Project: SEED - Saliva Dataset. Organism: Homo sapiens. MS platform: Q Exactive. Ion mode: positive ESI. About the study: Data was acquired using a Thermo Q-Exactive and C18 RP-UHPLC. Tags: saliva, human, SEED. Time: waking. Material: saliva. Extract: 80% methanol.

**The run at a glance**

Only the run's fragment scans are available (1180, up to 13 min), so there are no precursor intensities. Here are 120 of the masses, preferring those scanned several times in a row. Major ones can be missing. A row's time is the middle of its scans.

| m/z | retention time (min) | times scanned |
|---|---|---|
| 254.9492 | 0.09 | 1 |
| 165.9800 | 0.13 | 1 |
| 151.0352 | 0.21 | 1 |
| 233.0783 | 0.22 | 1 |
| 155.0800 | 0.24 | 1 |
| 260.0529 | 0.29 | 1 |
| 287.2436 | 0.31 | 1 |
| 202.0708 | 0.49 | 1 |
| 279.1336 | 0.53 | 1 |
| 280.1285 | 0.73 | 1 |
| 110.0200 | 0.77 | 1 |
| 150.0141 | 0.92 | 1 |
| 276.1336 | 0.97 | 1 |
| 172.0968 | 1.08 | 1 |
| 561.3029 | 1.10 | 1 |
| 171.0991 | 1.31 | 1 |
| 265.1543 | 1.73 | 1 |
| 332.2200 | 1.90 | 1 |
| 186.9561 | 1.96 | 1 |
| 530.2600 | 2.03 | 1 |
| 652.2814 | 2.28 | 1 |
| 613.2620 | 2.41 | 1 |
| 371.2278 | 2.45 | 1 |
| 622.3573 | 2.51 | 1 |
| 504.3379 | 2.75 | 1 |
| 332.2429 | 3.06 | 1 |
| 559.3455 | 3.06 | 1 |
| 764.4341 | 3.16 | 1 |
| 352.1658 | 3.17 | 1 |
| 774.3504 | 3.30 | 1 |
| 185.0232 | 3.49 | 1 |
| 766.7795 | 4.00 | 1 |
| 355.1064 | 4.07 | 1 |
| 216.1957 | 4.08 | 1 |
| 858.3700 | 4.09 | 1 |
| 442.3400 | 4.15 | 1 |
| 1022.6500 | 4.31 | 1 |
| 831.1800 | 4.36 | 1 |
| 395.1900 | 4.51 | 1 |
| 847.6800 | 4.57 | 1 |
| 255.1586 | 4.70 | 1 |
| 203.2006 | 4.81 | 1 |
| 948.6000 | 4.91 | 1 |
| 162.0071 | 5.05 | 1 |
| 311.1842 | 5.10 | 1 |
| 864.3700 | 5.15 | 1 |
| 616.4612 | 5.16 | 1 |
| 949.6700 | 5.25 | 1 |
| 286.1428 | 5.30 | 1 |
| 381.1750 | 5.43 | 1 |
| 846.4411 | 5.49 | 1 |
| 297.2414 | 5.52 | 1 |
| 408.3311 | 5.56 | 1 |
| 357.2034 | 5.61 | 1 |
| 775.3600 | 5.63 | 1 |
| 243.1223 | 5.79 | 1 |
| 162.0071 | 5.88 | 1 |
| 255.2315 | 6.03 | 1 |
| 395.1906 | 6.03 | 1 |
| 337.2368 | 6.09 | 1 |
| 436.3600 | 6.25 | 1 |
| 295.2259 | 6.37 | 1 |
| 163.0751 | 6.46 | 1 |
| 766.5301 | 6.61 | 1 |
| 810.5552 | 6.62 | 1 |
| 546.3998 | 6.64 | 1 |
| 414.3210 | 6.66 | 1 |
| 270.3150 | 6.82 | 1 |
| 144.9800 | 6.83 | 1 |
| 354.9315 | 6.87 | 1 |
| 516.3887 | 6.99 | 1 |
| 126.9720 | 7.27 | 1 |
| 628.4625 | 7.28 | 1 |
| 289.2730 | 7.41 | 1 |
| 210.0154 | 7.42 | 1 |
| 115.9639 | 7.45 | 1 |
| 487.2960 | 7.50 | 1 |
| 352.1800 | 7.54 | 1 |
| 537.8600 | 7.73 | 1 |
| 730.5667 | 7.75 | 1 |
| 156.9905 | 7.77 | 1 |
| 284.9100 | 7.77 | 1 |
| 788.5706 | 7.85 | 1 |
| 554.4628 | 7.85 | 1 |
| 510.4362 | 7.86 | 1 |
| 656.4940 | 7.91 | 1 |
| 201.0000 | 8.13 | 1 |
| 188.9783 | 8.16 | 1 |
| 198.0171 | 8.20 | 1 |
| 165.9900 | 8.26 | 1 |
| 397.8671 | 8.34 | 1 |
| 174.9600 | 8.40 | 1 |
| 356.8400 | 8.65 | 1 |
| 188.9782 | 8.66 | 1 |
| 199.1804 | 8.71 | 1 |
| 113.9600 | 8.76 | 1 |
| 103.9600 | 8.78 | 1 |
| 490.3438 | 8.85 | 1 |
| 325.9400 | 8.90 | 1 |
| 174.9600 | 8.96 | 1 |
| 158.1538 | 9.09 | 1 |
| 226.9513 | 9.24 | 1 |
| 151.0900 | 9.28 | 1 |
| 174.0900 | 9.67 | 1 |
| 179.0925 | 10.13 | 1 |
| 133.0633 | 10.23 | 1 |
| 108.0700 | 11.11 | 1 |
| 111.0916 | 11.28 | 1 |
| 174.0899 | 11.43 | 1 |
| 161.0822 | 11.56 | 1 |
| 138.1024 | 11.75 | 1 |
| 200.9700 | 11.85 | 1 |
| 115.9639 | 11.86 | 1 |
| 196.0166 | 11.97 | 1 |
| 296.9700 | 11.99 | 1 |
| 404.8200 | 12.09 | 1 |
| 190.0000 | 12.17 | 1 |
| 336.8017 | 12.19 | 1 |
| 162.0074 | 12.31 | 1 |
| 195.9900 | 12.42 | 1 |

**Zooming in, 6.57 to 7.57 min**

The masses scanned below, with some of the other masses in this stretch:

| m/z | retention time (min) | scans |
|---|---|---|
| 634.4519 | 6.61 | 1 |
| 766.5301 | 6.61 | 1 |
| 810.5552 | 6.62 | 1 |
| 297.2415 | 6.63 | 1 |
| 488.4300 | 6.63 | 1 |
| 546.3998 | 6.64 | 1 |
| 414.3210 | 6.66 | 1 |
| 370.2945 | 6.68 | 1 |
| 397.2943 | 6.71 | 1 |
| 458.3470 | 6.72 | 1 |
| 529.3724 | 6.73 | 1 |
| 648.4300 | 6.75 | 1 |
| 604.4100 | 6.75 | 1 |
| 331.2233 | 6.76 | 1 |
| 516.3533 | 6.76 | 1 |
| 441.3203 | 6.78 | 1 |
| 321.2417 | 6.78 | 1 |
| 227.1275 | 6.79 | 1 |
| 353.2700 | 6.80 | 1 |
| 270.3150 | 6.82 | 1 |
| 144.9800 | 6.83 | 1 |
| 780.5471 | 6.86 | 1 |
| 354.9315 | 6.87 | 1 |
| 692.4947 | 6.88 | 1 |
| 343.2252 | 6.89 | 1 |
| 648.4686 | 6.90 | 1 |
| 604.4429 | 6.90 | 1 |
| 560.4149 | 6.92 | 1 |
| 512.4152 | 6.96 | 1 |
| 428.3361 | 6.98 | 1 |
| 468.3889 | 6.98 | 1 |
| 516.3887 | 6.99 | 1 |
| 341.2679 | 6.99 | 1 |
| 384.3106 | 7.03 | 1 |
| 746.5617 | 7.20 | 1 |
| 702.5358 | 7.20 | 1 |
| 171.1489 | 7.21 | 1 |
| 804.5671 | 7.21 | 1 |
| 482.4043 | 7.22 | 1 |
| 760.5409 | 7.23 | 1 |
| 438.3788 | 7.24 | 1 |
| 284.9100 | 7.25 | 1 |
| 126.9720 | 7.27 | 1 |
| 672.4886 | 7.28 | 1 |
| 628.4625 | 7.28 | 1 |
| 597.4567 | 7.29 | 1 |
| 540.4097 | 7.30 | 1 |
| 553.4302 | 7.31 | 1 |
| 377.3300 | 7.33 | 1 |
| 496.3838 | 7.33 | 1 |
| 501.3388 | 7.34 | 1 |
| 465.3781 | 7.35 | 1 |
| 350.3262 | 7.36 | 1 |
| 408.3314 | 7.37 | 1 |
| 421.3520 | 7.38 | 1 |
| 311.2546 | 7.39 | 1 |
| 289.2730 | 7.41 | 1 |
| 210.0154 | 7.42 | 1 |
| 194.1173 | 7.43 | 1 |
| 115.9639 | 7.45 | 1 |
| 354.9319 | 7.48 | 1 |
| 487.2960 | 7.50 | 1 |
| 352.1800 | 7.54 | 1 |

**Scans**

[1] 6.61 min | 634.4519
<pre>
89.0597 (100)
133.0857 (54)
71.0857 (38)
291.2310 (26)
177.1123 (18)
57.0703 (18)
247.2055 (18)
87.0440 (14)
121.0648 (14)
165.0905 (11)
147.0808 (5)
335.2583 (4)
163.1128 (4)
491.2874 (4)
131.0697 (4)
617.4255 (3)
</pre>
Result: Level 2: Nonoxynol-9 | C33H60O10 | [M+NH4]+ | CCCCCCCCCc1ccc(OCCOCCOCCOCCOCCOCCOCCOCCOCCO)cc1.
Fragment ions:
  57.0703 = C4H9+ from *CCCC
  71.0857 = C5H11+ from *CCCCC
  87.0440 = C4H7O2+
  89.0597 = C4H9O2+ from *CCOCCO
  121.0648 = C8H9O+
  131.0697 = C6H11O3+
  133.0857 = C6H13O3+ from *CCOCCOCCO
  147.0808 = C10H11O+
  165.0905 = C10H13O2+
  177.1123 = C8H17O4+ from *CCOCCOCCOCCO
  247.2055 = C17H27O+ from *CCOc1ccc(CCCCCCCCC)cc1
  291.2310 = C19H31O2+ from *CCOCCOc1ccc(CCCCCCCCC)cc1
  335.2583 = C21H35O3+ from *CCOCCOCCOc1ccc(CCCCCCCCC)cc1
  491.2874 = C24H43O10+ from *c1ccc(OCCOCCOCCOCCOCCOCCOCCOCCOCCO)cc1
  617.4255 = C33H61O10+ (NH3 lost)

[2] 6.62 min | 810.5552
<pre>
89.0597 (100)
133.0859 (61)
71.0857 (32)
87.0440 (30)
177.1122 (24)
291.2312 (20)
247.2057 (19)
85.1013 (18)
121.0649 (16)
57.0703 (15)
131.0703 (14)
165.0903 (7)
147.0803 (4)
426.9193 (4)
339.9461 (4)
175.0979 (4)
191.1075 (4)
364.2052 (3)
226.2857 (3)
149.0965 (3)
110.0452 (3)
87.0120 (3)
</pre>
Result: Likely formula C41H76O14 ([M+NH4]+, ion C41H80NO14+). Confidence 0.93.
Candidates for C41H76O14 [M+NH4]+, with the chance of each:
  CCCCCCCCCc1ccc(OCCOCCOCCOCCOCCOCCOCCOCCOCCOCCOCCOCCOCCO)cc1, p=46%
  CCCCCCC(C)(C)c1ccc(OCCOCCOCCOCCOCCOCCOCCOCCOCCOCCOCCOCCOCCO)cc1, p=7%
  CCC(C)CCC(CC)c1ccc(OCCOCCOCCOCCOCCOCCOCCOCCOCCOCCOCCOCCOCCO)cc1, p=5%
  CCCCCC(C)(CC)c1ccc(OCCOCCOCCOCCOCCOCCOCCOCCOCCOCCOCCOCCOCCO)cc1, p=4%
  other, p=38%
Fragment ions:
  57.0703 = C4H9+
  71.0857 = C5H11+
  85.1013 = C6H13+
  87.0440 = C4H7O2+
  89.0597 = C4H9O2+
  121.0649 = C8H9O+
  131.0703 = C6H11O3+
  133.0859 = C6H13O3+
  147.0803 = C10H11O+
  165.0903 = C10H13O2+
  177.1122 = C8H17O4+
  247.2057 = C17H27O+
  291.2312 = C19H31O2+

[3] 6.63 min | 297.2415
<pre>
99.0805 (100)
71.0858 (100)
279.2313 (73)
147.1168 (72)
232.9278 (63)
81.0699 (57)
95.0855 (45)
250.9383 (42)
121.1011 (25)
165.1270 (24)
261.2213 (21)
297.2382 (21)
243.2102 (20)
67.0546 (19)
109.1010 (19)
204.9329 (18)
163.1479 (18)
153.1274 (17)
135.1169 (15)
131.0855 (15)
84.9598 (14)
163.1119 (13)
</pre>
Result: Ion formula C18H33O3+; adduct and structure open. Confidence 1.00.
Fragment ions:
  67.0546 = C5H7+
  71.0858 = C5H11+
  81.0699 = C6H9+
  95.0855 = C7H11+
  99.0805 = C6H11O+
  109.1010 = C8H13+
  121.1011 = C9H13+
  131.0855 = C10H11+
  135.1169 = C10H15+
  147.1168 = C11H15+
  153.1274 = C10H17O+
  163.1119 = C11H15O+
  163.1479 = C12H19+
  165.1270 = C11H17O+
  243.2102 = C18H27+ (3 H2O lost)
  261.2213 = C18H29O+ (2 H2O lost)
  279.2313 = C18H31O2+ (H2O lost)

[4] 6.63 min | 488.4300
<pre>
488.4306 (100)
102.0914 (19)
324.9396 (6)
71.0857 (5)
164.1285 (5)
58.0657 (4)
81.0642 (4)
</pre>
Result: Ion formula probably C28H58NO5+. Confidence 0.71.
Candidates for C28H57NO5 [M+H]+, with the chance of each:
  CCCCCCCCCCCCCCCCOCCOCCOCCN(C)C(=O)OC(C)(C)C, p=22%
  CCCCCCCCCCCCCCCCCCN(CCCOCCO)CCOCCC(=O)O, p=5%
  other, p=73%
Fragment ions:
  58.0657 = C3H8N+
  71.0857 = C5H11+
  102.0914 = C5H12NO+
  164.1285 = C7H18NO3+
  488.4306 = precursor

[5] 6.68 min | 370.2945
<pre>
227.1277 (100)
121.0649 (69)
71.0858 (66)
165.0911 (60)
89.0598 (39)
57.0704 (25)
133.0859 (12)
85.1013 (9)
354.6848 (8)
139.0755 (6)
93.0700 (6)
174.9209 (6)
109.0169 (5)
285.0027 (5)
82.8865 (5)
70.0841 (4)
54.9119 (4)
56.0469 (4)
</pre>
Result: Likely formula C21H36O4 ([M+NH4]+, ion C21H40NO4+). Confidence 0.96.
Fragment ions:
  57.0704 = C4H9+
  71.0858 = C5H11+
  85.1013 = C6H13+
  93.0700 = C7H9+
  121.0649 = C8H9O+
  139.0755 = C8H11O2+
  165.0911 = C10H13O2+
  227.1277 = C12H19O4+

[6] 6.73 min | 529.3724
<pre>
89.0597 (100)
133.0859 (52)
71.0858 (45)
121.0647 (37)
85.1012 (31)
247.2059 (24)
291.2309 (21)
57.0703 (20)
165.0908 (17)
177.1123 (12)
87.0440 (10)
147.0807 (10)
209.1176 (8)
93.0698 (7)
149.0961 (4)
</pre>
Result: Likely formula C29H52O8 ([M+H]+, ion C29H53O8+). Confidence 0.98.
Candidates for C29H52O8 [M+H]+, with the chance of each:
  CCCCCCCCCc1ccc(OCCOCCOCCOCCOCCOCCOCCO)cc1, p=43%
  CCCCCCC(C)(C)c1ccc(OCCOCCOCCOCCOCCOCCOCCO)cc1, p=5%
  CCCCCCCCCc1ccccc1OCCOCCOCCOCCOCCOCCOCCO, p=3%
  other, p=49%
Fragment ions:
  57.0703 = C4H9+
  71.0858 = C5H11+
  85.1012 = C6H13+
  87.0440 = C4H7O2+
  93.0698 = C7H9+
  121.0647 = C8H9O+
  147.0807 = C10H11O+
  149.0961 = C10H13O+
  165.0908 = C10H13O2+
  209.1176 = C12H17O3+
  247.2059 = C17H27O+
  291.2309 = C19H31O2+

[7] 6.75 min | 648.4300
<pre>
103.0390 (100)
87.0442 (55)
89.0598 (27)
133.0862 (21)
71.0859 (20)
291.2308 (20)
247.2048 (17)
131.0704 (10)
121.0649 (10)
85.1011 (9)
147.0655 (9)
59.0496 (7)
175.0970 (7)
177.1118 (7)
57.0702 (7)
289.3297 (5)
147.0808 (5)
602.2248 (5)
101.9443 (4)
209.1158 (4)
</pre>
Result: Likely formula C33H58O11 ([M+NH4]+, ion C33H62NO11+). Confidence 0.98.
Candidates for C33H58O11 [M+NH4]+, with the chance of each:
  CCCCCCCCCc1ccc(OCCOCCOCCOCCOCCOCCOCCOCCOCC(=O)O)cc1 (in silico), p=11%
  CCC(C)CCC(CC)c1ccc(OCCOCCOCCOCCOCCOCCOCCOCCOCC(=O)O)cc1, p=5%
  other, p=84%
Fragment ions:
  57.0702 = C4H9+
  59.0496 = C3H7O+
  71.0859 = C5H11+
  85.1011 = C6H13+
  87.0442 = C4H7O2+
  89.0598 = C4H9O2+
  103.0390 = C4H7O3+
  121.0649 = C8H9O+
  131.0704 = C6H11O3+
  133.0862 = C6H13O3+
  147.0655 = C6H11O4+
  147.0808 = C10H11O+
  175.0970 = C8H15O4+
  177.1118 = C8H17O4+
  247.2048 = C17H27O+
  291.2308 = C19H31O2+

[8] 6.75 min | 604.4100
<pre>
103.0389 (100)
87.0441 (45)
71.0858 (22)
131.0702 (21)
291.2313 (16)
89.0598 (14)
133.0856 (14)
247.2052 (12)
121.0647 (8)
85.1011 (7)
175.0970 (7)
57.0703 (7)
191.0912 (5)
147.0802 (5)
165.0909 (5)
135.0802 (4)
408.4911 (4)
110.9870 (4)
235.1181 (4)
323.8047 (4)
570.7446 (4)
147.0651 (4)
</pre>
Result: Small ions: 131.0702 C6H11O3+, 121.0647 C8H9O+, 103.0389 C4H7O3+, 89.0598 C4H9O2+, 87.0441 C4H7O2+, 85.1011 C6H13+, 71.0858 C5H11+, 57.0703 C4H9+.

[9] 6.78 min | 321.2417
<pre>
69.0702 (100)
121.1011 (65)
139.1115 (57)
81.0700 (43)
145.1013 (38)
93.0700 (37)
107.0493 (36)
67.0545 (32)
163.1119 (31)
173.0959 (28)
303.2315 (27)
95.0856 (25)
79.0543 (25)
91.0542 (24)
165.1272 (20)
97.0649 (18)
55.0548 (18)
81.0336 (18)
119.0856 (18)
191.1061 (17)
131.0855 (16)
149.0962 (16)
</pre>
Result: Ion formula C20H33O3+; adduct and structure open. Confidence 0.99.
Fragment ions:
  55.0548 = C4H7+
  67.0545 = C5H7+
  69.0702 = C5H9+
  79.0543 = C6H7+
  81.0336 = C5H5O+
  81.0700 = C6H9+
  91.0542 = C7H7+
  93.0700 = C7H9+
  95.0856 = C7H11+
  97.0649 = C6H9O+
  107.0493 = C7H7O+
  119.0856 = C9H11+
  121.1011 = C9H13+
  131.0855 = C10H11+
  139.1115 = C9H15O+
  145.1013 = C11H13+
  149.0962 = C10H13O+
  163.1119 = C11H15O+
  165.1272 = C11H17O+
  173.0959 = C12H13O+
  191.1061 = C12H15O2+
  303.2315 = C20H31O2+ (H2O lost)

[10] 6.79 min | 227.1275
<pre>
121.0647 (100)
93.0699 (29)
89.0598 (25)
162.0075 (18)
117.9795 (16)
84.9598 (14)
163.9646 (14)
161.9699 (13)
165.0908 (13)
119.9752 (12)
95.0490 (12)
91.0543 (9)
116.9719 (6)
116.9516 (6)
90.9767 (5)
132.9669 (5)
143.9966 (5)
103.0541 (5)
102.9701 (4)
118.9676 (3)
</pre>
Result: Ion formula C12H19O4+; adduct and structure open. May be an in-source fragment. Confidence 0.98.
Fragment ions:
  89.0598 = C4H9O2+
  91.0543 = C7H7+
  93.0699 = C7H9+
  95.0490 = C6H7O+
  103.0541 = C8H7+
  121.0647 = C8H9O+
  165.0908 = C10H13O2+ (C2H6O2 lost)

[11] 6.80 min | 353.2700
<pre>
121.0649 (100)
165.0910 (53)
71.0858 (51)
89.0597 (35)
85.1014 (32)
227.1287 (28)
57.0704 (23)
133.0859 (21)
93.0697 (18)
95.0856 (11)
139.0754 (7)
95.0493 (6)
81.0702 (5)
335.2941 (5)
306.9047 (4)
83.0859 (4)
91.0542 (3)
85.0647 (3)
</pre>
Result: Likely formula C21H36O4 ([M+H]+, ion C21H37O4+). Confidence 0.98.
Candidates for C21H36O4 [M+H]+, with the chance of each:
  2-[2-[2-(4-nonylphenoxy)ethoxy]ethoxy]ethanol, CCCCCCCCCc1ccc(OCCOCCOCCO)cc1, p=20%
  CCCCCCC(C)(C)c1ccc(OCCOCCOCCO)cc1, p=7%
  other, p=73%
Fragment ions:
  57.0704 = C4H9+
  71.0858 = C5H11+
  81.0702 = C6H9+
  85.1014 = C6H13+
  93.0697 = C7H9+
  95.0493 = C6H7O+
  95.0856 = C7H11+
  121.0649 = C8H9O+
  139.0754 = C8H11O2+
  165.0910 = C10H13O2+
  227.1287 = C12H19O4+

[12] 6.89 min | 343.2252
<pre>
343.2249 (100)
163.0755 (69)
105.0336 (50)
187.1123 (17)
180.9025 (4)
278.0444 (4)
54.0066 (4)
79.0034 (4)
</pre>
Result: Tentative formulas, best first: C22H31O3+ 0.37.

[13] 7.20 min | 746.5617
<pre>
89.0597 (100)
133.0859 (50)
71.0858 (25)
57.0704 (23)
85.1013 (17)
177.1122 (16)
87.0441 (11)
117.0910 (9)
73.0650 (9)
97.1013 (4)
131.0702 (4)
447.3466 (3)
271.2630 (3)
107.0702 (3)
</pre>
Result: Likely formula C37H76O13 ([M+NH4]+, ion C37H80NO13+). Confidence 0.98. Class: Organooxygen compounds.
Fragment ions:
  57.0704 = C4H9+
  71.0858 = C5H11+
  73.0650 = C4H9O+
  85.1013 = C6H13+
  87.0441 = C4H7O2+
  89.0597 = C4H9O2+
  97.1013 = C7H13+
  117.0910 = C6H13O2+
  133.0859 = C6H13O3+
  177.1122 = C8H17O4+

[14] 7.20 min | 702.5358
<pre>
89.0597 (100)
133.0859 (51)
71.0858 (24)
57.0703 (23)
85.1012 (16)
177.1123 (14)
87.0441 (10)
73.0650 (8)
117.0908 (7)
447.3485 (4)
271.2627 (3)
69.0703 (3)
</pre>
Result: Likely formula C35H72O12 ([M+NH4]+, ion C35H76NO12+). Confidence 0.96. Class: Organooxygen compounds.
Fragment ions:
  57.0703 = C4H9+
  71.0858 = C5H11+
  73.0650 = C4H9O+
  85.1012 = C6H13+
  87.0441 = C4H7O2+
  89.0597 = C4H9O2+
  117.0908 = C6H13O2+
  133.0859 = C6H13O3+
  177.1123 = C8H17O4+

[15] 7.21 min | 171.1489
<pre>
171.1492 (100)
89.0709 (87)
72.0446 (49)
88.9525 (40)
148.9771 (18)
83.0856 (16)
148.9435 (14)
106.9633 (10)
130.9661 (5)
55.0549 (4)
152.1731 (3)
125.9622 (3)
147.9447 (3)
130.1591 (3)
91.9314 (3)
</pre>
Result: Likely formula C9H18N2O ([M+H]+, ion C9H19N2O+). Confidence 0.95.
Candidates for C9H18N2O [M+H]+, with the chance of each:
  3-Cyclohexyl-1,1-dimethylurea, CN(C)C(=O)NC1CCCCC1, p=50%
  other, p=50%
Fragment ions:
  55.0549 = C4H7+
  72.0446 = C3H6NO+ (C6H13N lost)
  83.0856 = C6H11+ (C3H8N2O lost)
  89.0709 = C3H9N2O+ (C6H10 lost)
  171.1492 = precursor

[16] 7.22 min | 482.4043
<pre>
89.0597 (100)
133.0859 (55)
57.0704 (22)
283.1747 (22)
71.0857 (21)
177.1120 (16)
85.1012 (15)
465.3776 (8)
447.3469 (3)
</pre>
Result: Likely formula C25H52O7 ([M+NH4]+, ion C25H56NO7+). Confidence 0.99. Class: Organooxygen compounds.
Fragment ions:
  57.0704 = C4H9+
  71.0857 = C5H11+
  85.1012 = C6H13+
  283.1747 = C12H27O7+
  465.3776 = C25H53O7+ (NH3 lost)

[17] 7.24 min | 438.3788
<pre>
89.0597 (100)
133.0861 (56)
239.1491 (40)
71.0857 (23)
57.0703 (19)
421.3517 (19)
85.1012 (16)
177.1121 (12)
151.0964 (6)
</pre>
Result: Likely formula C23H48O6 ([M+NH4]+, ion C23H52NO6+). Confidence 0.99.
Fragment ions:
  57.0703 = C4H9+
  71.0857 = C5H11+
  85.1012 = C6H13+
  151.0964 = C6H15O4+
  239.1491 = C10H23O6+
  421.3517 = C23H49O6+ (NH3 lost)

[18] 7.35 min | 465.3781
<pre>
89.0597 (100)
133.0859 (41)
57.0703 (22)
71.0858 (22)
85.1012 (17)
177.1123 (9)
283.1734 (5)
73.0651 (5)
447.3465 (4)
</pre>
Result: Likely formula C25H52O7 ([M+H]+, ion C25H53O7+). Confidence 0.97. Class: Organooxygen compounds.
Fragment ions:
  57.0703 = C4H9+
  71.0858 = C5H11+
  73.0651 = C4H9O+
  85.1012 = C6H13+

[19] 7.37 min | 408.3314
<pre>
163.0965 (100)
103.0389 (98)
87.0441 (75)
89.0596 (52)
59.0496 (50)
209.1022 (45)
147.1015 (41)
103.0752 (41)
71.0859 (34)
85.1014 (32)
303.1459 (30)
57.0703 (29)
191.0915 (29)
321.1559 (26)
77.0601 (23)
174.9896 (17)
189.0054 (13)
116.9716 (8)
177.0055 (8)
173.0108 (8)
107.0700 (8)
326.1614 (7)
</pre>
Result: Likely formula C21H42O6 ([M+NH4]+, ion C21H46NO6+). Confidence 0.96.
Fragment ions:
  57.0703 = C4H9+
  59.0496 = C3H7O+
  71.0859 = C5H11+
  77.0601 = C3H9O2+
  85.1014 = C6H13+
  87.0441 = C4H7O2+
  103.0389 = C4H7O3+
  103.0752 = C5H11O2+
  107.0700 = C4H11O3+
  147.1015 = C7H15O3+
  163.0965 = C7H15O4+
  191.0915 = C8H15O5+
  209.1022 = C8H17O6+

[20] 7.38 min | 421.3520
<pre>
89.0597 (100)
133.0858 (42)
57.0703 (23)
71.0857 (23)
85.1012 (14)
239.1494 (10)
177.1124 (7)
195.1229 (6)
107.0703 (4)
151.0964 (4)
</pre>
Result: Likely formula C23H48O6 ([M+H]+, ion C23H49O6+). Confidence 0.99.
Candidates for C23H48O6 [M+H]+, with the chance of each:
  2-[2-[2-[2-(2-tridecoxyethoxy)ethoxy]ethoxy]ethoxy]ethanol, CCCCCCCCCCCCCOCCOCCOCCOCCOCCO, p=48%
  other, p=52%
Fragment ions:
  57.0703 = C4H9+
  71.0857 = C5H11+
  85.1012 = C6H13+
  195.1229 = C8H19O5+
  239.1494 = C10H23O6+

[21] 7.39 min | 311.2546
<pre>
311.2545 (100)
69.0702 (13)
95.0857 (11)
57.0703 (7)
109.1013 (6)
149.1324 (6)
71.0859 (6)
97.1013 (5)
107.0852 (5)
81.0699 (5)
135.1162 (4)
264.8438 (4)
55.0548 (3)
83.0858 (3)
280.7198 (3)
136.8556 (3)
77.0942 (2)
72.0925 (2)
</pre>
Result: Likely formula C17H36O3 ([M+Na]+, ion C17H36NaO3+). This ion alone may not settle the call. Confidence 0.92.
Fragment ions:
  55.0548 = C4H7+
  57.0703 = C4H9+
  69.0702 = C5H9+
  71.0859 = C5H11+
  81.0699 = C6H9+
  83.0858 = C6H11+
  95.0857 = C7H11+
  97.1013 = C7H13+
  107.0852 = C8H11+
  109.1013 = C8H13+
  135.1162 = C10H15+
  149.1324 = C11H17+
  311.2545 = precursor

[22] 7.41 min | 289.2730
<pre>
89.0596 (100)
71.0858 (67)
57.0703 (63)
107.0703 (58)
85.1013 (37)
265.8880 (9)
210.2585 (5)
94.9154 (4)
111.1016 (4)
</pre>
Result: Appears at about the same time as scan 21, and the two masses fit one molecule, C17H36O3, as [M+Na]+ there and [M+H]+ here. That would make the ion C17H37O3+.
Candidates for C17H36O3 [M+H]+, with the chance of each:
  2-(2-tridecoxyethoxy)ethanol, CCCCCCCCCCCCCOCCOCCO, p=27%
  other, p=73%
Fragment ions:
  57.0703 = C4H9+
  71.0858 = C5H11+
  85.1013 = C6H13+
  107.0703 = C4H11O3+

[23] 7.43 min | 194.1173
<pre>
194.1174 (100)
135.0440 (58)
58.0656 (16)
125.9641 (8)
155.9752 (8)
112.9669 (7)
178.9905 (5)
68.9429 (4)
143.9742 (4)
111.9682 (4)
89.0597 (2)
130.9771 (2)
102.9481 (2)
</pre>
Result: Ion formula C11H16NO2+; adduct and structure open. Confidence 0.97.
Fragment ions:
  58.0656 = C3H8N+
  135.0440 = C8H7O2+ (C3H9N lost)
  194.1174 = precursor

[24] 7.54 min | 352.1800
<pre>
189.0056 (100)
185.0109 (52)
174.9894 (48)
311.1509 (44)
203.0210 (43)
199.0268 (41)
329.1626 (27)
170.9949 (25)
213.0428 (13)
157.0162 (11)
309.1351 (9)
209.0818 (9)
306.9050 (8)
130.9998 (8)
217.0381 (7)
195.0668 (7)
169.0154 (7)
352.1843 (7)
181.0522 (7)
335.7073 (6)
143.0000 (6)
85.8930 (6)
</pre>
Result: Reads as metal adduct ion. Confidence 0.76.

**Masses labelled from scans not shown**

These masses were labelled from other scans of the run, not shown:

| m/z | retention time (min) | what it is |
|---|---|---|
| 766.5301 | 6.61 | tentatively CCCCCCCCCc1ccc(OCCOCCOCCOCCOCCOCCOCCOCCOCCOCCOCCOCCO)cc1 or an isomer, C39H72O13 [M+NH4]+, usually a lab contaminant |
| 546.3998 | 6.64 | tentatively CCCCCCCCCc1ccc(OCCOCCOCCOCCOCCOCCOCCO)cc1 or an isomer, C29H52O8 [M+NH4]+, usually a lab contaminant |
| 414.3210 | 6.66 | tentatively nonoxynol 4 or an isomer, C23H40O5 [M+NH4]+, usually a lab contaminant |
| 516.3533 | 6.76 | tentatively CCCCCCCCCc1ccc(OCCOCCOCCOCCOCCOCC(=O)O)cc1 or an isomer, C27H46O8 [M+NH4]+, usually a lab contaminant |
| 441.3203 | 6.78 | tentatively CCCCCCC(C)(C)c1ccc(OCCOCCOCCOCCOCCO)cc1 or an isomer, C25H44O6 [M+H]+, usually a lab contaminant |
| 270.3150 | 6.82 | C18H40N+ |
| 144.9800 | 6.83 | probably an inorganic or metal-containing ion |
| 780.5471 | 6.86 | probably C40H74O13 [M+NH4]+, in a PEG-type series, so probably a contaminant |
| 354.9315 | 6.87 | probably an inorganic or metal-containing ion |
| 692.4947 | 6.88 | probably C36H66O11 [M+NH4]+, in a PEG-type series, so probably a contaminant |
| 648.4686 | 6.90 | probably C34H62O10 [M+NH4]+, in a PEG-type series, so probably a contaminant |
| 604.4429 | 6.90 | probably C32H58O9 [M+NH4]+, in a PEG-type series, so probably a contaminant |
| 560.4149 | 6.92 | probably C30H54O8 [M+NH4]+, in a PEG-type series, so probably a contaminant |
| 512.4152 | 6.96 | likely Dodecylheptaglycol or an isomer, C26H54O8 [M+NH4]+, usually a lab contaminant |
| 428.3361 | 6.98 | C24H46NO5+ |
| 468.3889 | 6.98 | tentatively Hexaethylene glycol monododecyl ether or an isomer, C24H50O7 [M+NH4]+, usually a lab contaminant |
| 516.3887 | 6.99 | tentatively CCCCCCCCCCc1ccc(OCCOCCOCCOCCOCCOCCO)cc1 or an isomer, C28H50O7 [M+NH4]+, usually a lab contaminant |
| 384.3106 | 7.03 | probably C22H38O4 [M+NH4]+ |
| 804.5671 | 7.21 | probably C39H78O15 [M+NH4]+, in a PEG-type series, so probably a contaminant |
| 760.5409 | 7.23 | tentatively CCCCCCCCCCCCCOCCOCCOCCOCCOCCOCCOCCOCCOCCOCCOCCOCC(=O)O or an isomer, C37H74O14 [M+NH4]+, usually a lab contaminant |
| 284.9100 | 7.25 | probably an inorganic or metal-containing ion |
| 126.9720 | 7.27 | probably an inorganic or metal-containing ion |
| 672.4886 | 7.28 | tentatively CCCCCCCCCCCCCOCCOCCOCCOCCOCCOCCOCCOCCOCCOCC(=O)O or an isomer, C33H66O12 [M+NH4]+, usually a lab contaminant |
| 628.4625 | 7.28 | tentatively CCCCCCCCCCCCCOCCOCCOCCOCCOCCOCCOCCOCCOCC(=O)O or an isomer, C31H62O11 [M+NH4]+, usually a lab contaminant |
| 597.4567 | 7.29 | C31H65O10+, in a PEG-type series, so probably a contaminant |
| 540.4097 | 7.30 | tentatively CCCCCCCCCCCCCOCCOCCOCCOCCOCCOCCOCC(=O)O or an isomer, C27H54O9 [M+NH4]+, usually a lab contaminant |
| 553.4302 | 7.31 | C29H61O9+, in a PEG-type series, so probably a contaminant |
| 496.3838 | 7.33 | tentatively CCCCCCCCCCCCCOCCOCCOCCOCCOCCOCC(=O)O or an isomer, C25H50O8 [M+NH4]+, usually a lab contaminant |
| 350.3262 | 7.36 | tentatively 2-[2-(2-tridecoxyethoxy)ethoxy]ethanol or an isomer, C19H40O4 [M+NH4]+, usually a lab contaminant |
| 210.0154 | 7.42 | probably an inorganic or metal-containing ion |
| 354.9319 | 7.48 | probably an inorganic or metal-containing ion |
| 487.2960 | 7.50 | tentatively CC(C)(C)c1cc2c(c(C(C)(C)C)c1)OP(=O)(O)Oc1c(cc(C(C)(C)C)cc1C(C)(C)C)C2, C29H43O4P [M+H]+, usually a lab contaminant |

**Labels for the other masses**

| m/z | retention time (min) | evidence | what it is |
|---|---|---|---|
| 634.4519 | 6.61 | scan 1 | putatively Nonoxynol-9, C33H60O10 [M+NH4]+, usually a lab contaminant |
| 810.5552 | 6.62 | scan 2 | probably C41H76O14 [M+NH4]+ |
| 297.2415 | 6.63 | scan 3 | C18H33O3+ |
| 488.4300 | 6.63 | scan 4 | tentatively C28H58NO5+ |
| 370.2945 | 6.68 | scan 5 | probably C21H36O4 [M+NH4]+ |
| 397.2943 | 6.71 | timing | probably [M+H]+ of the molecule that gives 414.3210 (tentatively nonoxynol 4 or an isomer), usually a lab contaminant |
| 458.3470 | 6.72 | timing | probably [M+NH4]+ of the molecule that gives 441.3203 (tentatively CCCCCCC(C)(C)c1ccc(OCCOCCOCCOCCOCCO)cc1 or an isomer), usually a lab contaminant |
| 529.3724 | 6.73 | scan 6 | probably C29H52O8 [M+H]+, in a PEG-type series, so probably a contaminant |
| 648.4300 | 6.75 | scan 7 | probably C33H58O11 [M+NH4]+ |
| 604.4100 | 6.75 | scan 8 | no label |
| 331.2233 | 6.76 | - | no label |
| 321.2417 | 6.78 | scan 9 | C20H33O3+ |
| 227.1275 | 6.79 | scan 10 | C12H19O4+ |
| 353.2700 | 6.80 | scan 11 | probably C21H36O4 [M+H]+ |
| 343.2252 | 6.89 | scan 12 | no label |
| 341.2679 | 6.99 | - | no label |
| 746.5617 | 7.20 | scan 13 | probably C37H76O13 [M+NH4]+ |
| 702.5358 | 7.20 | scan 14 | probably C35H72O12 [M+NH4]+ |
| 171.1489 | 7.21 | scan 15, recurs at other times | probably C9H18N2O [M+H]+ (perhaps background, or a peak's tail) |
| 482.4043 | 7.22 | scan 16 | probably C25H52O7 [M+NH4]+ |
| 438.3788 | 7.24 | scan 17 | probably C23H48O6 [M+NH4]+ |
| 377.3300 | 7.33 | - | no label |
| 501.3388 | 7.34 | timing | probably [M+Na]+ of the molecule that gives 496.3838 (tentatively CCCCCCCCCCCCCOCCOCCOCCOCCOCCOCC(=O)O or an isomer), usually a lab contaminant |
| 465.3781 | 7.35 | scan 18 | probably C25H52O7 [M+H]+, in a PEG-type series, so probably a contaminant |
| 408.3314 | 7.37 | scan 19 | probably C21H42O6 [M+NH4]+, in a PEG-type series, so probably a contaminant |
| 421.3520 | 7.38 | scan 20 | probably C23H48O6 [M+H]+, in a PEG-type series, so probably a contaminant |
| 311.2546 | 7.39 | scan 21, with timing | probably [M+Na]+ of the molecule that gives 289.2730 (C17H36O3) |
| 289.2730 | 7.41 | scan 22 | probably C17H36O3 [M+H]+ |
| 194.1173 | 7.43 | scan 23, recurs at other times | C11H16NO2+ (perhaps background, or a peak's tail) |
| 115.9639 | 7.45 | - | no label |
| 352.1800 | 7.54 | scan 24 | probably a metal adduct ion |

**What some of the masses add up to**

- At 6.66 min, 2 masses probably come from one molecule, tentatively nonoxynol 4 or an isomer (C23H40O5), usually a lab contaminant: 414.3210 [M+NH4]+ and 397.2943 [M+H]+.
- At 6.78 min, 2 masses probably come from one molecule, tentatively CCCCCCC(C)(C)c1ccc(OCCOCCOCCOCCOCCO)cc1 or an isomer (C25H44O6), usually a lab contaminant: 441.3203 [M+H]+ and 458.3470 [M+NH4]+.
- At 7.33 min, 2 masses probably come from one molecule, tentatively CCCCCCCCCCCCCOCCOCCOCCOCCOCCOCC(=O)O or an isomer (C25H50O8), usually a lab contaminant: 496.3838 [M+NH4]+ and 501.3388 [M+Na]+.
- At 7.41 min, 2 masses probably come from one molecule, C17H36O3: 289.2730 [M+H]+ and 311.2546 [M+Na]+.